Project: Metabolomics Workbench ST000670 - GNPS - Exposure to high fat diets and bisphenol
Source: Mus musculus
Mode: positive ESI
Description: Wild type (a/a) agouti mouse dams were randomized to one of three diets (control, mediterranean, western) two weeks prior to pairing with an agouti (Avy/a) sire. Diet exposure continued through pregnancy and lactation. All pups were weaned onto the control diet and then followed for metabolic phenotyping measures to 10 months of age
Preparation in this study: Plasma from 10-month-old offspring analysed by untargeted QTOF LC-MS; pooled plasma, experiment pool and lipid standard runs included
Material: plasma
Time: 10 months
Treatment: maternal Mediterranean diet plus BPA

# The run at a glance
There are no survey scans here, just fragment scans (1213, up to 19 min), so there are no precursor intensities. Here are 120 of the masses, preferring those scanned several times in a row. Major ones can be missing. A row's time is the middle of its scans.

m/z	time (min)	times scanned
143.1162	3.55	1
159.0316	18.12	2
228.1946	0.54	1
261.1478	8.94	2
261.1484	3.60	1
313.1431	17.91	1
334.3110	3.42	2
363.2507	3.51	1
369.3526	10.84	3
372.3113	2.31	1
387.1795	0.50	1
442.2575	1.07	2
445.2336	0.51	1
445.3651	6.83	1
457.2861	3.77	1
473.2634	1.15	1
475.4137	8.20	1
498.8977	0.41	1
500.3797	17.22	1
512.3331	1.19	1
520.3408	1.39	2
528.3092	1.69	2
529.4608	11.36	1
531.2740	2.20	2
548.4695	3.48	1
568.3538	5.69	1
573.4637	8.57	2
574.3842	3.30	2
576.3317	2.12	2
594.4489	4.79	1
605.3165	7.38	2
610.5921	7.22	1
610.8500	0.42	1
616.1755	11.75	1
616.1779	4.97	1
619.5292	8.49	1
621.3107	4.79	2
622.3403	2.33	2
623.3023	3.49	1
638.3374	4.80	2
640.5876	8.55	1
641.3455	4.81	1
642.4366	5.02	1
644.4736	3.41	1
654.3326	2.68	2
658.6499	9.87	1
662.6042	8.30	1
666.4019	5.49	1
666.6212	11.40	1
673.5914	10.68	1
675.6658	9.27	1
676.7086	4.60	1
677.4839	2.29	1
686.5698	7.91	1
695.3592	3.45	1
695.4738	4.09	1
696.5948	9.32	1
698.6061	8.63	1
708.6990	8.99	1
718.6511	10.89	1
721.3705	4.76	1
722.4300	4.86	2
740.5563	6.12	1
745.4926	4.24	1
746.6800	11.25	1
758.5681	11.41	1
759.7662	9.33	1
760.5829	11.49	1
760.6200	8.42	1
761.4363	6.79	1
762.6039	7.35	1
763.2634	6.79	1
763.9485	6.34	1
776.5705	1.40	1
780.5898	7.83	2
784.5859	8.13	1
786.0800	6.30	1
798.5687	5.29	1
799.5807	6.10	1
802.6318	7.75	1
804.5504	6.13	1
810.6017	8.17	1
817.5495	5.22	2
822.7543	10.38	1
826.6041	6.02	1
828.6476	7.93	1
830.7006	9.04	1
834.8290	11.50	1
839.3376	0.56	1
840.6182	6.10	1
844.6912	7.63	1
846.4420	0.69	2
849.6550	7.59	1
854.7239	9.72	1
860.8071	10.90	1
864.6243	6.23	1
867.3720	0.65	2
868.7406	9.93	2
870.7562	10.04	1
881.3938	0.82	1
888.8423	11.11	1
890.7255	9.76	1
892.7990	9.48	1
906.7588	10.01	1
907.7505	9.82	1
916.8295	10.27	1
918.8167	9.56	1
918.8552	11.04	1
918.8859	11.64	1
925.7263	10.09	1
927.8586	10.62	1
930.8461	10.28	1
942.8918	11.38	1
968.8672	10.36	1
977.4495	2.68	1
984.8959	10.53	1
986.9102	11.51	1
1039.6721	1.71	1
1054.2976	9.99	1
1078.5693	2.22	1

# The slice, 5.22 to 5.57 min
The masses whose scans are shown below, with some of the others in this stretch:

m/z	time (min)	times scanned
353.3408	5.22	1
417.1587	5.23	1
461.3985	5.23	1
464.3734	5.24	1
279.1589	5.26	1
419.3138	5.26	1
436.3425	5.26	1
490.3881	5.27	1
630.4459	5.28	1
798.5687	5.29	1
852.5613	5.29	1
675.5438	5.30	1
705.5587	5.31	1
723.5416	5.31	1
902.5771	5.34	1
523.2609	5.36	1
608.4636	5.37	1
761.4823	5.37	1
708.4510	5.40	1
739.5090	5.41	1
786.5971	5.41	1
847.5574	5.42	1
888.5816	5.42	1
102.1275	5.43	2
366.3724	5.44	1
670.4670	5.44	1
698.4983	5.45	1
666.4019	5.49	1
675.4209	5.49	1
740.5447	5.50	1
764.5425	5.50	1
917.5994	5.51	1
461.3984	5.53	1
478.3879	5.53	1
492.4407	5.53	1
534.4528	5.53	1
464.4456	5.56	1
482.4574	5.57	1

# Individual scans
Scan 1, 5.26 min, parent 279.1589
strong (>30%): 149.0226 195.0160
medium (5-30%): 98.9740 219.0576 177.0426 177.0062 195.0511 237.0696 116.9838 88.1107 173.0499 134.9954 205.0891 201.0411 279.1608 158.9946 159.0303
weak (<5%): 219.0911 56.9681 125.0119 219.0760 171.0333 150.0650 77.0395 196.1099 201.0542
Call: Composition C16H23O4+; not identified further. Possibly formed in the source. Some main peaks are unassigned, so the spectrum may be mixed.

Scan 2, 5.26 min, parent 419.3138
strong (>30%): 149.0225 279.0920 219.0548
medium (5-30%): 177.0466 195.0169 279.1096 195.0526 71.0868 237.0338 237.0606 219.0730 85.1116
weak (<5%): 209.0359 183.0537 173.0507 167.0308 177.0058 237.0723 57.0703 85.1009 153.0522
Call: Best ion formula, uncertain: C26H43O4+. A better scan would help confirm this. Some main peaks are unassigned, so the spectrum may be mixed.

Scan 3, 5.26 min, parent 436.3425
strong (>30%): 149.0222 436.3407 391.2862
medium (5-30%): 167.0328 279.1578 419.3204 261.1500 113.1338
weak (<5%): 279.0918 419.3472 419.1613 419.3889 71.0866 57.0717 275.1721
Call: Likely formula C26H42O4 ([M+NH4]+, ion C26H46NO4+). Confidence 0.94.
Peak assignments: 149.0222 = C8H5O3+; 167.0328 = C8H7O4+; 279.1578 = C16H23O4+; 391.2862 = C24H39O4+; 436.3407 = precursor

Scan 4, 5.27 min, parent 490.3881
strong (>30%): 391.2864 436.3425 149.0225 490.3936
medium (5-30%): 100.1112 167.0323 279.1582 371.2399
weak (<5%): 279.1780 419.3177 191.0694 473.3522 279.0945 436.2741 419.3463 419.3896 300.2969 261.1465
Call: Best ion formula, uncertain: C30H52NO4+. Confidence 0.66.
Peak assignments: 100.1112 = C6H14N+; 149.0225 = C8H5O3+; 279.1582 = C16H23O4+; 436.3425 = C26H46NO4+; 490.3936 = precursor

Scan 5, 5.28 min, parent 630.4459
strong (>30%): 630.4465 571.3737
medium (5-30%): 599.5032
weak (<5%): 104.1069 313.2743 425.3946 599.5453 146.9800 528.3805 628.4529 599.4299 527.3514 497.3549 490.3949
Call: Likely formula C32H66NO7P ([M+Na]+, ion C32H66NNaO7P+). Confidence 0.78.
Peak assignments: 104.1069 = C5H14NO+; 313.2743 = C19H37O3+; 571.3737 = C29H57NaO7P+; 630.4465 = precursor

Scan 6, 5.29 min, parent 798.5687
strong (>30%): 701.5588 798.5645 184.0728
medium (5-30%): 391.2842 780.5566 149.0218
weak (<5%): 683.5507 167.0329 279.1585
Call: Best ion formula, uncertain: C44H81NO9P+.

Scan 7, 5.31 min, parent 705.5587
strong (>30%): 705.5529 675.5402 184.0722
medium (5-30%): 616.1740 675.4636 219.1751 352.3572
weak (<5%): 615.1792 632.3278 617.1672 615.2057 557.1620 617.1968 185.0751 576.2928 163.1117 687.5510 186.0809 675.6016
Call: Best ion formula, uncertain: C38H78N2O7P+. Confidence 0.83.
Peak assignments: 184.0722 = C5H15NO4P+; 219.1751 = C15H23O+; 352.3572 = C23H46NO+; 675.5402 = C37H76N2O6P+; 705.5529 = precursor

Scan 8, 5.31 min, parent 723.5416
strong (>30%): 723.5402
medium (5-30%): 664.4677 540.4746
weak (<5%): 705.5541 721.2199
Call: Tentatively the lipid SM 34:2;O2 (C39H77N2O6P, [M+Na]+). Confidence 0.56.
Peak assignments: 664.4677 = C36H68NNaO6P+; 723.5402 = precursor

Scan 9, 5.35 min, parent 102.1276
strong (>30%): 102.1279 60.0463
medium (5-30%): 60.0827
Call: Best ion formula, uncertain: C6H16N+.

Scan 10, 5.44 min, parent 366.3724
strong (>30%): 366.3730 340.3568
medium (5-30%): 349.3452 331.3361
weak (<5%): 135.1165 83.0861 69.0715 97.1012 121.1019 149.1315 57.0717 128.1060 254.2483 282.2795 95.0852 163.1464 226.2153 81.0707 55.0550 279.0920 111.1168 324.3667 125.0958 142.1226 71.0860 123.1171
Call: Tentatively the lipid FA 24:1 amide (C24H47NO, [M+H]+). Confidence 0.60.
Peak assignments: 83.0861 = C6H11+; 97.1012 = C7H13+; 121.1019 = C9H13+; 135.1165 = C10H15+; 149.1315 = C11H17+; 331.3361 = C24H43+; 340.3568 = C22H46NO+; 349.3452 = C24H45O+; 366.3730 = precursor

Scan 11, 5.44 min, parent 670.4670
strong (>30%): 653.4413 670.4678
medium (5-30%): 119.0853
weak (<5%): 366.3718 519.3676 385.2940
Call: Likely formula C40H60O7 ([M+NH4]+, ion C40H64NO7+). Confidence 0.78.
Peak assignments: 119.0853 = C9H11+; 366.3718 = C24H48NO+; 653.4413 = C40H61O7+; 670.4678 = precursor

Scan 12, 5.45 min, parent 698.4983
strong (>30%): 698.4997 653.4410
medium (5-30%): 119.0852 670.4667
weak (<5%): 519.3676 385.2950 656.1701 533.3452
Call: Tentative formulas, best first: C35H73NO10P+, score 0.25; C42H68NO7+, score 0.10. Losses from the precursor: C2H4 to 670.4667, C2H7N to 653.4410. Small ions: 119.0852 C9H11+.

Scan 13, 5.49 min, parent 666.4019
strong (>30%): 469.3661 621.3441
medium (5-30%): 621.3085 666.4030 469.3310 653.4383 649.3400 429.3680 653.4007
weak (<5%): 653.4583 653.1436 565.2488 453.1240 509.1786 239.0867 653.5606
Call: Tentative formulas, best first: C39H56NO8+, score 0.17. Losses from the precursor: C2H7N to 621.3441.

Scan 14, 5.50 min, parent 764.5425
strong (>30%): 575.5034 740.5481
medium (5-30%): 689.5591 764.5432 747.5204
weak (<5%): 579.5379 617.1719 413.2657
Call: Best ion formula, uncertain: C40H79NO10P+. Confidence 0.85. Class: Glycerophospholipids.
Peak assignments: 575.5034 = C37H67O4+; 747.5204 = C40H76O10P+; 764.5432 = precursor

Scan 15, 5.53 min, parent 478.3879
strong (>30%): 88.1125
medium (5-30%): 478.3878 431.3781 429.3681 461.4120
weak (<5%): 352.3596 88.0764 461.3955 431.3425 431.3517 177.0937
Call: Best ion formula, uncertain: C29H52NO4+. A better scan would help confirm this. Confidence 0.75.
Peak assignments: 352.3596 = C23H46NO+; 431.3781 = C28H49NO2+•; 478.3878 = precursor

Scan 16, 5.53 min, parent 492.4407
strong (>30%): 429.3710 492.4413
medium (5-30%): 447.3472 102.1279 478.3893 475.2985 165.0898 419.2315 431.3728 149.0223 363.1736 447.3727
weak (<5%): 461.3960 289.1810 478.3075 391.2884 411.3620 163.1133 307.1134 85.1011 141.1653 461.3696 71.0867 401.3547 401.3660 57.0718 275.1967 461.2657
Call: Tentative formulas, best first: C31H58NO3+, score 0.55. Under C31H58NO3+: fragments: 461.3960 C30H53O3+, 429.3710 C29H49O2+, 165.0898 C10H13O2+, 102.1279 C6H16N+.

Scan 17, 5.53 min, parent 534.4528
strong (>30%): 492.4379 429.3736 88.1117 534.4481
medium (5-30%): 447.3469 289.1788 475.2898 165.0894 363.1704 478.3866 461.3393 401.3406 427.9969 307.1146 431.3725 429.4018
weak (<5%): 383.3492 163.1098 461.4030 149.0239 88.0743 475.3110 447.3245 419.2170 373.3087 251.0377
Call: Best ion formula, uncertain: C33H60NO4+. Confidence 0.73.
Chance of each structure for C33H56O4 [M+NH4]+: CCCC(=O)OC1Cc2c(C)c(O)c(C)c(C)c2OC1(C)CCCC(C)CCCC(C)CCCC(C)C 0.09; Cc1c(C)c2c(c(C)c1O)CC(OC(=O)C(C)C)C(C)(CCCC(C)CCCC(C)CCCC(C)C)O2 0.04; other 0.87
Peak assignments: 88.1117 = C5H14N+; 289.1788 = C18H25O3+; 383.3492 = C24H47O3+; 401.3406 = C27H45O2+; 429.3736 = C29H49O2+; 447.3469 = C28H47O4+; 478.3866 = C29H52NO4+; 492.4379 = C31H58NO3+; 534.4481 = precursor

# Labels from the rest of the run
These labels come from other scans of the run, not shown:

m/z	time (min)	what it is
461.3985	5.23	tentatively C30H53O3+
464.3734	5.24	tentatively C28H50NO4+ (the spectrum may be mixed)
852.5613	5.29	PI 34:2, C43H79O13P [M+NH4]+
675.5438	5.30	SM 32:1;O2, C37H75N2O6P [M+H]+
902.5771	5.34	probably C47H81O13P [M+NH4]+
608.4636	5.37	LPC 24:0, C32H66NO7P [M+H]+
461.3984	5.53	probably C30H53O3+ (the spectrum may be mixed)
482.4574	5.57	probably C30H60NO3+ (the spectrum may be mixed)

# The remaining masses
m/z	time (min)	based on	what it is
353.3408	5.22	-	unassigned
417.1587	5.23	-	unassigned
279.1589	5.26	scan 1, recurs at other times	probably C16H23O4+ (the spectrum may be mixed) (perhaps background, or a peak's tail)
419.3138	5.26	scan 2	tentatively C26H43O4+ (the spectrum may be mixed)
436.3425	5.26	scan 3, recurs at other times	probably C26H42O4 [M+NH4]+ (perhaps background, or a peak's tail)
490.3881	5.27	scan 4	tentatively C30H52NO4+
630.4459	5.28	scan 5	probably C32H66NO7P [M+Na]+
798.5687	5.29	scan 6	tentatively C44H81NO9P+
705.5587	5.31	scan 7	tentatively C38H78N2O7P+
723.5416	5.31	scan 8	tentatively SM 34:2;O2, C39H77N2O6P [M+Na]+
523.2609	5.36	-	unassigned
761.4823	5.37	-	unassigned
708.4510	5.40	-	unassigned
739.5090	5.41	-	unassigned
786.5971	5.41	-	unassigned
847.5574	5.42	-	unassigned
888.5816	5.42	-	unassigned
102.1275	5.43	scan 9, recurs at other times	tentatively C6H16N+ (perhaps background, or a peak's tail)
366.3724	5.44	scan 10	tentatively FA 24:1 amide, C24H47NO [M+H]+, usually a lab contaminant
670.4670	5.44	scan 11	probably C40H60O7 [M+NH4]+
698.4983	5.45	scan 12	unassigned
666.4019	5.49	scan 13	unassigned
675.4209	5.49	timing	probably [M+Na]+ of the molecule that gives 670.4670 (C40H60O7)
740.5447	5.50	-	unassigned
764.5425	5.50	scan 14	tentatively C40H79NO10P+
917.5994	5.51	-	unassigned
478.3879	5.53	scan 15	tentatively C29H52NO4+
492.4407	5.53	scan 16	unassigned
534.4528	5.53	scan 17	tentatively C33H60NO4+
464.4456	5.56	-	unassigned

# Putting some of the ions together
- At 5.44 min, 2 masses probably come from one molecule, C40H60O7: 670.4670 [M+NH4]+ and 675.4209 [M+Na]+.